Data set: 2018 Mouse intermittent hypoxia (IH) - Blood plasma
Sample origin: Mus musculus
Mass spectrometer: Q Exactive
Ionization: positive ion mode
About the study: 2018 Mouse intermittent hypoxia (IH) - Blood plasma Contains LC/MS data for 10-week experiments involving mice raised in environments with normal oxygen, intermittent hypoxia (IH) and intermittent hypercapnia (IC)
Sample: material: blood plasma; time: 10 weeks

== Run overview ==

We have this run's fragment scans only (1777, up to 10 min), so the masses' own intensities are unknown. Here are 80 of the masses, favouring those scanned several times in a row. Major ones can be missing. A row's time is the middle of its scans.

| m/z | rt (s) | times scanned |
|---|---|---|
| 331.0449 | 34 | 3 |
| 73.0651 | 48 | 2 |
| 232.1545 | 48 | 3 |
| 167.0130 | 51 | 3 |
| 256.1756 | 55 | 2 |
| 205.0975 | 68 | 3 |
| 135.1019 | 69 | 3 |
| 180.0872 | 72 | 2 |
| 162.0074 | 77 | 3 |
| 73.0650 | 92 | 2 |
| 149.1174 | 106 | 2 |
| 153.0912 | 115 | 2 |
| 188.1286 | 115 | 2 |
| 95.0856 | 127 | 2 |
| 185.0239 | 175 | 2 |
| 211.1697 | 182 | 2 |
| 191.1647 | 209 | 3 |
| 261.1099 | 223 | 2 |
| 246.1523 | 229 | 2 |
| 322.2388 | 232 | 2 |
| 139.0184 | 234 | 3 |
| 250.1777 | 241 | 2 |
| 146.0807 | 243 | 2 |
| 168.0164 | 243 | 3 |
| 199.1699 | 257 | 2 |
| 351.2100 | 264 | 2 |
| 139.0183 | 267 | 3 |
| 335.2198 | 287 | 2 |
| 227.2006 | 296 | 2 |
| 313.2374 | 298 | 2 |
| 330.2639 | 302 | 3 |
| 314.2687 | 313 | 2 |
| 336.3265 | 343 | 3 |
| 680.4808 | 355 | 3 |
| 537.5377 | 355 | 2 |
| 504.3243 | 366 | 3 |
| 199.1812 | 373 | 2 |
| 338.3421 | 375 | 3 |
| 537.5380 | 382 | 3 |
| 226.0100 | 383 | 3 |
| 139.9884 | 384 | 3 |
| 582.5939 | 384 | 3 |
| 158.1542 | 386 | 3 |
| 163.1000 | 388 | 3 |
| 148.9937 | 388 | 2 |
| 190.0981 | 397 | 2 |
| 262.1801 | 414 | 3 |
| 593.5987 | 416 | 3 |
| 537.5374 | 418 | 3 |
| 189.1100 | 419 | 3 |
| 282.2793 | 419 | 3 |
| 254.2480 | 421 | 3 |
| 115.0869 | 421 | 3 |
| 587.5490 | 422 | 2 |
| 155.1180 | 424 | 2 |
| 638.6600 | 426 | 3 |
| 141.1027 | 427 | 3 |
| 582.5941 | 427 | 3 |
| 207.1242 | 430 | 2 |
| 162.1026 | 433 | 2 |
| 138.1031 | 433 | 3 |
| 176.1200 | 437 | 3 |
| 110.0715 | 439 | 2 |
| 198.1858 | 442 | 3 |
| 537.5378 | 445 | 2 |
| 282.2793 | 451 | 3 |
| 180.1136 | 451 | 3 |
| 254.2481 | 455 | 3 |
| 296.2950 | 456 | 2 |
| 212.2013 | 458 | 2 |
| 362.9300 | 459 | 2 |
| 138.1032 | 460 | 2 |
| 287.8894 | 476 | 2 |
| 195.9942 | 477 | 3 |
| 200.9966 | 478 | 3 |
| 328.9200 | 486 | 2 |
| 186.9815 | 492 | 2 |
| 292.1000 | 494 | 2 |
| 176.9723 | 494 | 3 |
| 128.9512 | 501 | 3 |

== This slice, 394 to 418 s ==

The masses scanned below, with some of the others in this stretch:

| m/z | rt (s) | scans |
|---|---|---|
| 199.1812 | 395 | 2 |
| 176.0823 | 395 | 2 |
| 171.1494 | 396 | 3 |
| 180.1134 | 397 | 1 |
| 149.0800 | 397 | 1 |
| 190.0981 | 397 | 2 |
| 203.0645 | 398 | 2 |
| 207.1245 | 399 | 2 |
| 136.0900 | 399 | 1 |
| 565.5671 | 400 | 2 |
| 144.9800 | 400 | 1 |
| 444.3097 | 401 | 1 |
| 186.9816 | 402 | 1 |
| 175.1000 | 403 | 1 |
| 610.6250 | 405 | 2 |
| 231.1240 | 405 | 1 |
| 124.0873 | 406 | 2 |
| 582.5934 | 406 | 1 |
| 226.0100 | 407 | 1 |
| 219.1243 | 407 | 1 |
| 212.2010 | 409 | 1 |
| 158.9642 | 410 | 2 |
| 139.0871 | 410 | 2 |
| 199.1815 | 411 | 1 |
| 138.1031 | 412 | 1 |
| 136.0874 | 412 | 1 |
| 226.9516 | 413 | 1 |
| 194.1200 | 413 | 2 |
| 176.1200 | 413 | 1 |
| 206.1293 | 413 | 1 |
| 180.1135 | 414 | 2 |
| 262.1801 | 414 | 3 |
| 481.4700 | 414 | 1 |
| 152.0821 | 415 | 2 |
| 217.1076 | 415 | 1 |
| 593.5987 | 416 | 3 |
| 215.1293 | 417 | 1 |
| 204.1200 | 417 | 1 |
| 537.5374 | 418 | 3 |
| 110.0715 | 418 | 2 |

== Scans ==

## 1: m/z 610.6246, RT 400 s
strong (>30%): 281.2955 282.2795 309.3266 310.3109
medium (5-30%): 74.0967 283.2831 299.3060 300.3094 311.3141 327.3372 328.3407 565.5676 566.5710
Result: Ion formula probably C38H80N3O2+. This ion alone may not settle the call. Confidence 0.66.
Peak formulas, by exact mass: 565.5676 = C36H73N2O2+ loss of C2H7N; 327.3372 = C20H43N2O+; 310.3109 = C20H40NO+; 309.3266 = C20H41N2+; 299.3060 = C18H39N2O+; 282.2795 = C18H36NO+; 281.2955 = C18H37N2+; 74.0967 = C4H12N+

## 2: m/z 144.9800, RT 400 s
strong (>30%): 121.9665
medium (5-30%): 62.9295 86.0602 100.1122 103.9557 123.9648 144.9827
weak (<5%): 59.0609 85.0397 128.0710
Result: No confident match or formula.

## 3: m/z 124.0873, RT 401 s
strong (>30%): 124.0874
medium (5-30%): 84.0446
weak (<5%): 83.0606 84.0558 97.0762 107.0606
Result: Ion formula probably C6H10N3+.

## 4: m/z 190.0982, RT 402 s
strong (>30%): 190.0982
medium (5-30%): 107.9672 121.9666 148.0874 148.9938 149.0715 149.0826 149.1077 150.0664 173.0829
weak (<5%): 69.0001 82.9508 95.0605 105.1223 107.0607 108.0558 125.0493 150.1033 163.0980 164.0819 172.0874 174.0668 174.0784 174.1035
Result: Ion formula probably C10H12N3O+. The call may need more than this one scan.

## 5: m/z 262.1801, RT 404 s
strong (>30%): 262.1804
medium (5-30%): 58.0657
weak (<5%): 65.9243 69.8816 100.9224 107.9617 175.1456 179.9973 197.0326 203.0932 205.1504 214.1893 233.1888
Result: Ion formula probably C16H24NO2+.

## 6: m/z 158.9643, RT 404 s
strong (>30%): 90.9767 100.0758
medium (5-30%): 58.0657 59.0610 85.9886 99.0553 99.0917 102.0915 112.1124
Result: Not annotated.

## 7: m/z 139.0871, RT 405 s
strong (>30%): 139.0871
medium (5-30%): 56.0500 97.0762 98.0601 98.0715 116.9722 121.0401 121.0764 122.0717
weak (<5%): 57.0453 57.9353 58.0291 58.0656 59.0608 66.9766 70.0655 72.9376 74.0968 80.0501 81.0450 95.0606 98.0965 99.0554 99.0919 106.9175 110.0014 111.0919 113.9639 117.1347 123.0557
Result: Ion formula probably C7H11N2O+.

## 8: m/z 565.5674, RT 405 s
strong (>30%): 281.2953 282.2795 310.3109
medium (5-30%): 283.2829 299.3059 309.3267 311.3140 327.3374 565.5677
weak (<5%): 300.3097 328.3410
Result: [M+H]+ of C36H72N2O2; probably N-[2-(hexadecanoylamino)ethyl]octadecanamide, CCCCCCCCCCCCCCCCCC(=O)NCCNC(=O)CCCCCCCCCCCCCCC or a near isomer. Confidence 0.73. Class: Fatty Acyls.
Peak formulas, by exact mass: 565.5677 = C36H73N2O2+ precursor; 327.3374 = C20H43N2O+; 310.3109 = C20H40NO+; 309.3267 = C20H41N2+; 299.3059 = C18H39N2O+; 282.2795 = C18H36NO+; 281.2953 = C18H37N2+

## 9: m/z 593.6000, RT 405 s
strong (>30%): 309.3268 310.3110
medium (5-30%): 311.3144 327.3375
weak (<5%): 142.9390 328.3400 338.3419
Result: [M+H]+ of C38H76N2O2; probably CCCCCCCCCCCCCCCCCC(=O)NCCNC(=O)CCCCCCCCCCCCCCCCC or a near isomer. Confidence 0.75. Class: Fatty Acyls.
Peak formulas, by exact mass: 327.3375 = C20H43N2O+; 310.3110 = C20H40NO+; 309.3268 = C20H41N2+

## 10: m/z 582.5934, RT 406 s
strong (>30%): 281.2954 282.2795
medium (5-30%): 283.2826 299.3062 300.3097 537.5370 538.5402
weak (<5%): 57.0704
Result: [M+NH4]+ of C36H72N2O2; probably N-[2-(hexadecanoylamino)ethyl]octadecanamide, CCCCCCCCCCCCCCCCCC(=O)NCCNC(=O)CCCCCCCCCCCCCCC or a near isomer. Confidence 0.71.
Peak formulas, by exact mass: 537.5370 = C34H69N2O2+ loss of C2H7N; 299.3062 = C18H39N2O+; 282.2795 = C18H36NO+; 281.2954 = C18H37N2+

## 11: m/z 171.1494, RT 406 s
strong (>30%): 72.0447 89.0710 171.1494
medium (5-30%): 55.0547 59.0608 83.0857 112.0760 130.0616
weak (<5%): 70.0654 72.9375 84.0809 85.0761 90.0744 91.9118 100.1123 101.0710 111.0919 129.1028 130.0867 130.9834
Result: C9H19N2O+; most likely C9H18N2O as [M+H]+. No structure assigned. Confidence 0.88.
Structure candidates for C9H18N2O [M+H]+, most likely first: 3-Cyclohexyl-1,1-dimethylurea, CN(C)C(=O)NC1CCCCC1 27%; other 73%
Peak formulas, by exact mass: 171.1494 = C9H19N2O+ precursor; 112.0760 = C6H10NO+ loss of C3H9N; 89.0710 = C3H9N2O+ loss of C6H10; 83.0857 = C6H11+ loss of C3H8N2O; 72.0447 = C3H6NO+ loss of C6H13N; 59.0608 = C2H7N2+ loss of C7H12O; 55.0547 = C4H7+ loss of C5H12N2O

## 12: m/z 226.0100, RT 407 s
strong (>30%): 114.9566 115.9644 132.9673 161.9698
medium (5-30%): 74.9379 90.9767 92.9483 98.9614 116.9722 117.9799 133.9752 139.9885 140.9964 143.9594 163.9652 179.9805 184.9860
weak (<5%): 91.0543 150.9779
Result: Reads as inorganic or metal-containing ion. Confidence 0.80.

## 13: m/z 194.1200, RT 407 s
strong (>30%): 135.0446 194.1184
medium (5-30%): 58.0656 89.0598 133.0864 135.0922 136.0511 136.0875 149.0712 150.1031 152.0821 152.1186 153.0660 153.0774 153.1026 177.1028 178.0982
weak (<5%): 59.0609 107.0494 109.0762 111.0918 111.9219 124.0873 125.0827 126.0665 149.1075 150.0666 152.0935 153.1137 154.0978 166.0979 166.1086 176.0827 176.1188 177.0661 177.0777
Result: By mass alone: 89.0598 C4H9O2+, 58.0656 C3H8N+.

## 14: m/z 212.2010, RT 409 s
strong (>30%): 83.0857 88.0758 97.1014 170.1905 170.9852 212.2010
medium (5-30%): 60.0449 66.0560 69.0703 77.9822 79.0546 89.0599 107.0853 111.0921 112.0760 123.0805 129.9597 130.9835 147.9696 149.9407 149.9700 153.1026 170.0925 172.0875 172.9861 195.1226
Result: Ion formula C13H26NO+; adduct and structure open. This scan alone may not settle the call. Confidence 0.98.
Peak formulas, by exact mass: 212.2010 = C13H26NO+ precursor; 170.1905 = C11H24N+ loss of C2H2O; 112.0760 = C6H10NO+ loss of C7H16; 107.0853 = C8H11+; 97.1014 = C7H13+ loss of C6H13NO; 88.0758 = C4H10NO+ loss of C9H16; 83.0857 = C6H11+ loss of C7H15NO; 79.0546 = C6H7+; 69.0703 = C5H9+ loss of C8H17NO; 60.0449 = C2H6NO+ loss of C11H20

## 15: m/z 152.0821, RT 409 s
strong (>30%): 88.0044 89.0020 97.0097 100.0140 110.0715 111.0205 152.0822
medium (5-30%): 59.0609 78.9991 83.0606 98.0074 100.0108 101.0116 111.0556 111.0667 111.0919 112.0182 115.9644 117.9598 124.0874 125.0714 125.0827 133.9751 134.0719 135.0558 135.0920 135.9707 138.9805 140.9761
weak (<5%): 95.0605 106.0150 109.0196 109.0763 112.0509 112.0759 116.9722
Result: Ion formula probably C7H10N3O+. This scan alone may not settle the call.

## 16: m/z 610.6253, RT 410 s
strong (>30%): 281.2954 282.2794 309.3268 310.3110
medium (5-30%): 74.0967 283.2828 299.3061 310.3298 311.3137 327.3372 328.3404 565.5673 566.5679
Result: Ion formula probably C38H80N3O2+. This ion alone may not settle the call. Confidence 0.83.
Peak formulas, by exact mass: 565.5673 = C36H73N2O2+ loss of C2H7N; 327.3372 = C20H43N2O+; 310.3110 = C20H40NO+; 309.3268 = C20H41N2+; 299.3061 = C18H39N2O+; 282.2794 = C18H36NO+; 281.2954 = C18H37N2+; 74.0967 = C4H12N+

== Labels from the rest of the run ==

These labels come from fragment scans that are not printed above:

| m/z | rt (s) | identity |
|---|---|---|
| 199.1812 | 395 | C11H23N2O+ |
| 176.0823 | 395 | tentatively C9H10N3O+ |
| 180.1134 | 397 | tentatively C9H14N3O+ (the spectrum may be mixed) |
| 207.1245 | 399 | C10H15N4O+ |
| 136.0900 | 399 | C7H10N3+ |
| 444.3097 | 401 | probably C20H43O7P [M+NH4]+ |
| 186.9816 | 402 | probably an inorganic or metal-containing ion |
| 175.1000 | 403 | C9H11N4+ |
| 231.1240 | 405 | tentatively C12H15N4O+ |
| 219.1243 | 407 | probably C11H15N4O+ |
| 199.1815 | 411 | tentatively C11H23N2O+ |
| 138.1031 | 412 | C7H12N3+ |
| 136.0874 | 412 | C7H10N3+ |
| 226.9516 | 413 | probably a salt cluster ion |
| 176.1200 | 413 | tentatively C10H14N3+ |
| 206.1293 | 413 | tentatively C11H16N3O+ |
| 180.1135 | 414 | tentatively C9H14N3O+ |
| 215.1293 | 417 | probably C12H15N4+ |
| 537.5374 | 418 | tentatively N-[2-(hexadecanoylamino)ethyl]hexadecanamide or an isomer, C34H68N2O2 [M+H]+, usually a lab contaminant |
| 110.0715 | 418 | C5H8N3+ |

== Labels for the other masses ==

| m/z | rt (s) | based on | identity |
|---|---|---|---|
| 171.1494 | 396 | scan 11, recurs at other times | probably C9H18N2O [M+H]+ (perhaps background, or a peak's tail) |
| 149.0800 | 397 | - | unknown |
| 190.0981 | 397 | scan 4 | tentatively C10H12N3O+ |
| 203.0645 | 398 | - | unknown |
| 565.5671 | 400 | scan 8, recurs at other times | likely N-[2-(hexadecanoylamino)ethyl]octadecanamide or an isomer, C36H72N2O2 [M+H]+, usually a lab contaminant (perhaps background, or a peak's tail) |
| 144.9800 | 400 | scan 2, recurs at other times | unknown (perhaps background, or a peak's tail) |
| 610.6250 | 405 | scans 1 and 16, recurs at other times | tentatively C38H80N3O2+ (perhaps background, or a peak's tail) |
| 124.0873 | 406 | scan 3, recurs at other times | tentatively C6H10N3+ (perhaps background, or a peak's tail) |
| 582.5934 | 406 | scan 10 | likely N-[2-(hexadecanoylamino)ethyl]octadecanamide or an isomer, C36H72N2O2 [M+NH4]+, usually a lab contaminant |
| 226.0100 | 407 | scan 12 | probably an inorganic or metal-containing ion |
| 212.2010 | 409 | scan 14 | probably C13H26NO+ |
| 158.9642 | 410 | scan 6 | unknown |
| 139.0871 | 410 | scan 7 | tentatively C7H11N2O+ |
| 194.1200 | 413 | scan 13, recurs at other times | unknown (perhaps background, or a peak's tail) |
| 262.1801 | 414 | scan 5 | tentatively C16H24NO2+ |
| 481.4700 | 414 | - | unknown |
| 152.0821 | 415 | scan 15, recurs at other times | tentatively C7H10N3O+ (perhaps background, or a peak's tail) |
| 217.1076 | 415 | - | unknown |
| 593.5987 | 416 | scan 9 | likely CCCCCCCCCCCCCCCCCC(=O)NCCNC(=O)CCCCCCCCCCCCCCCCC or an isomer, C38H76N2O2 [M+H]+, usually a lab contaminant |
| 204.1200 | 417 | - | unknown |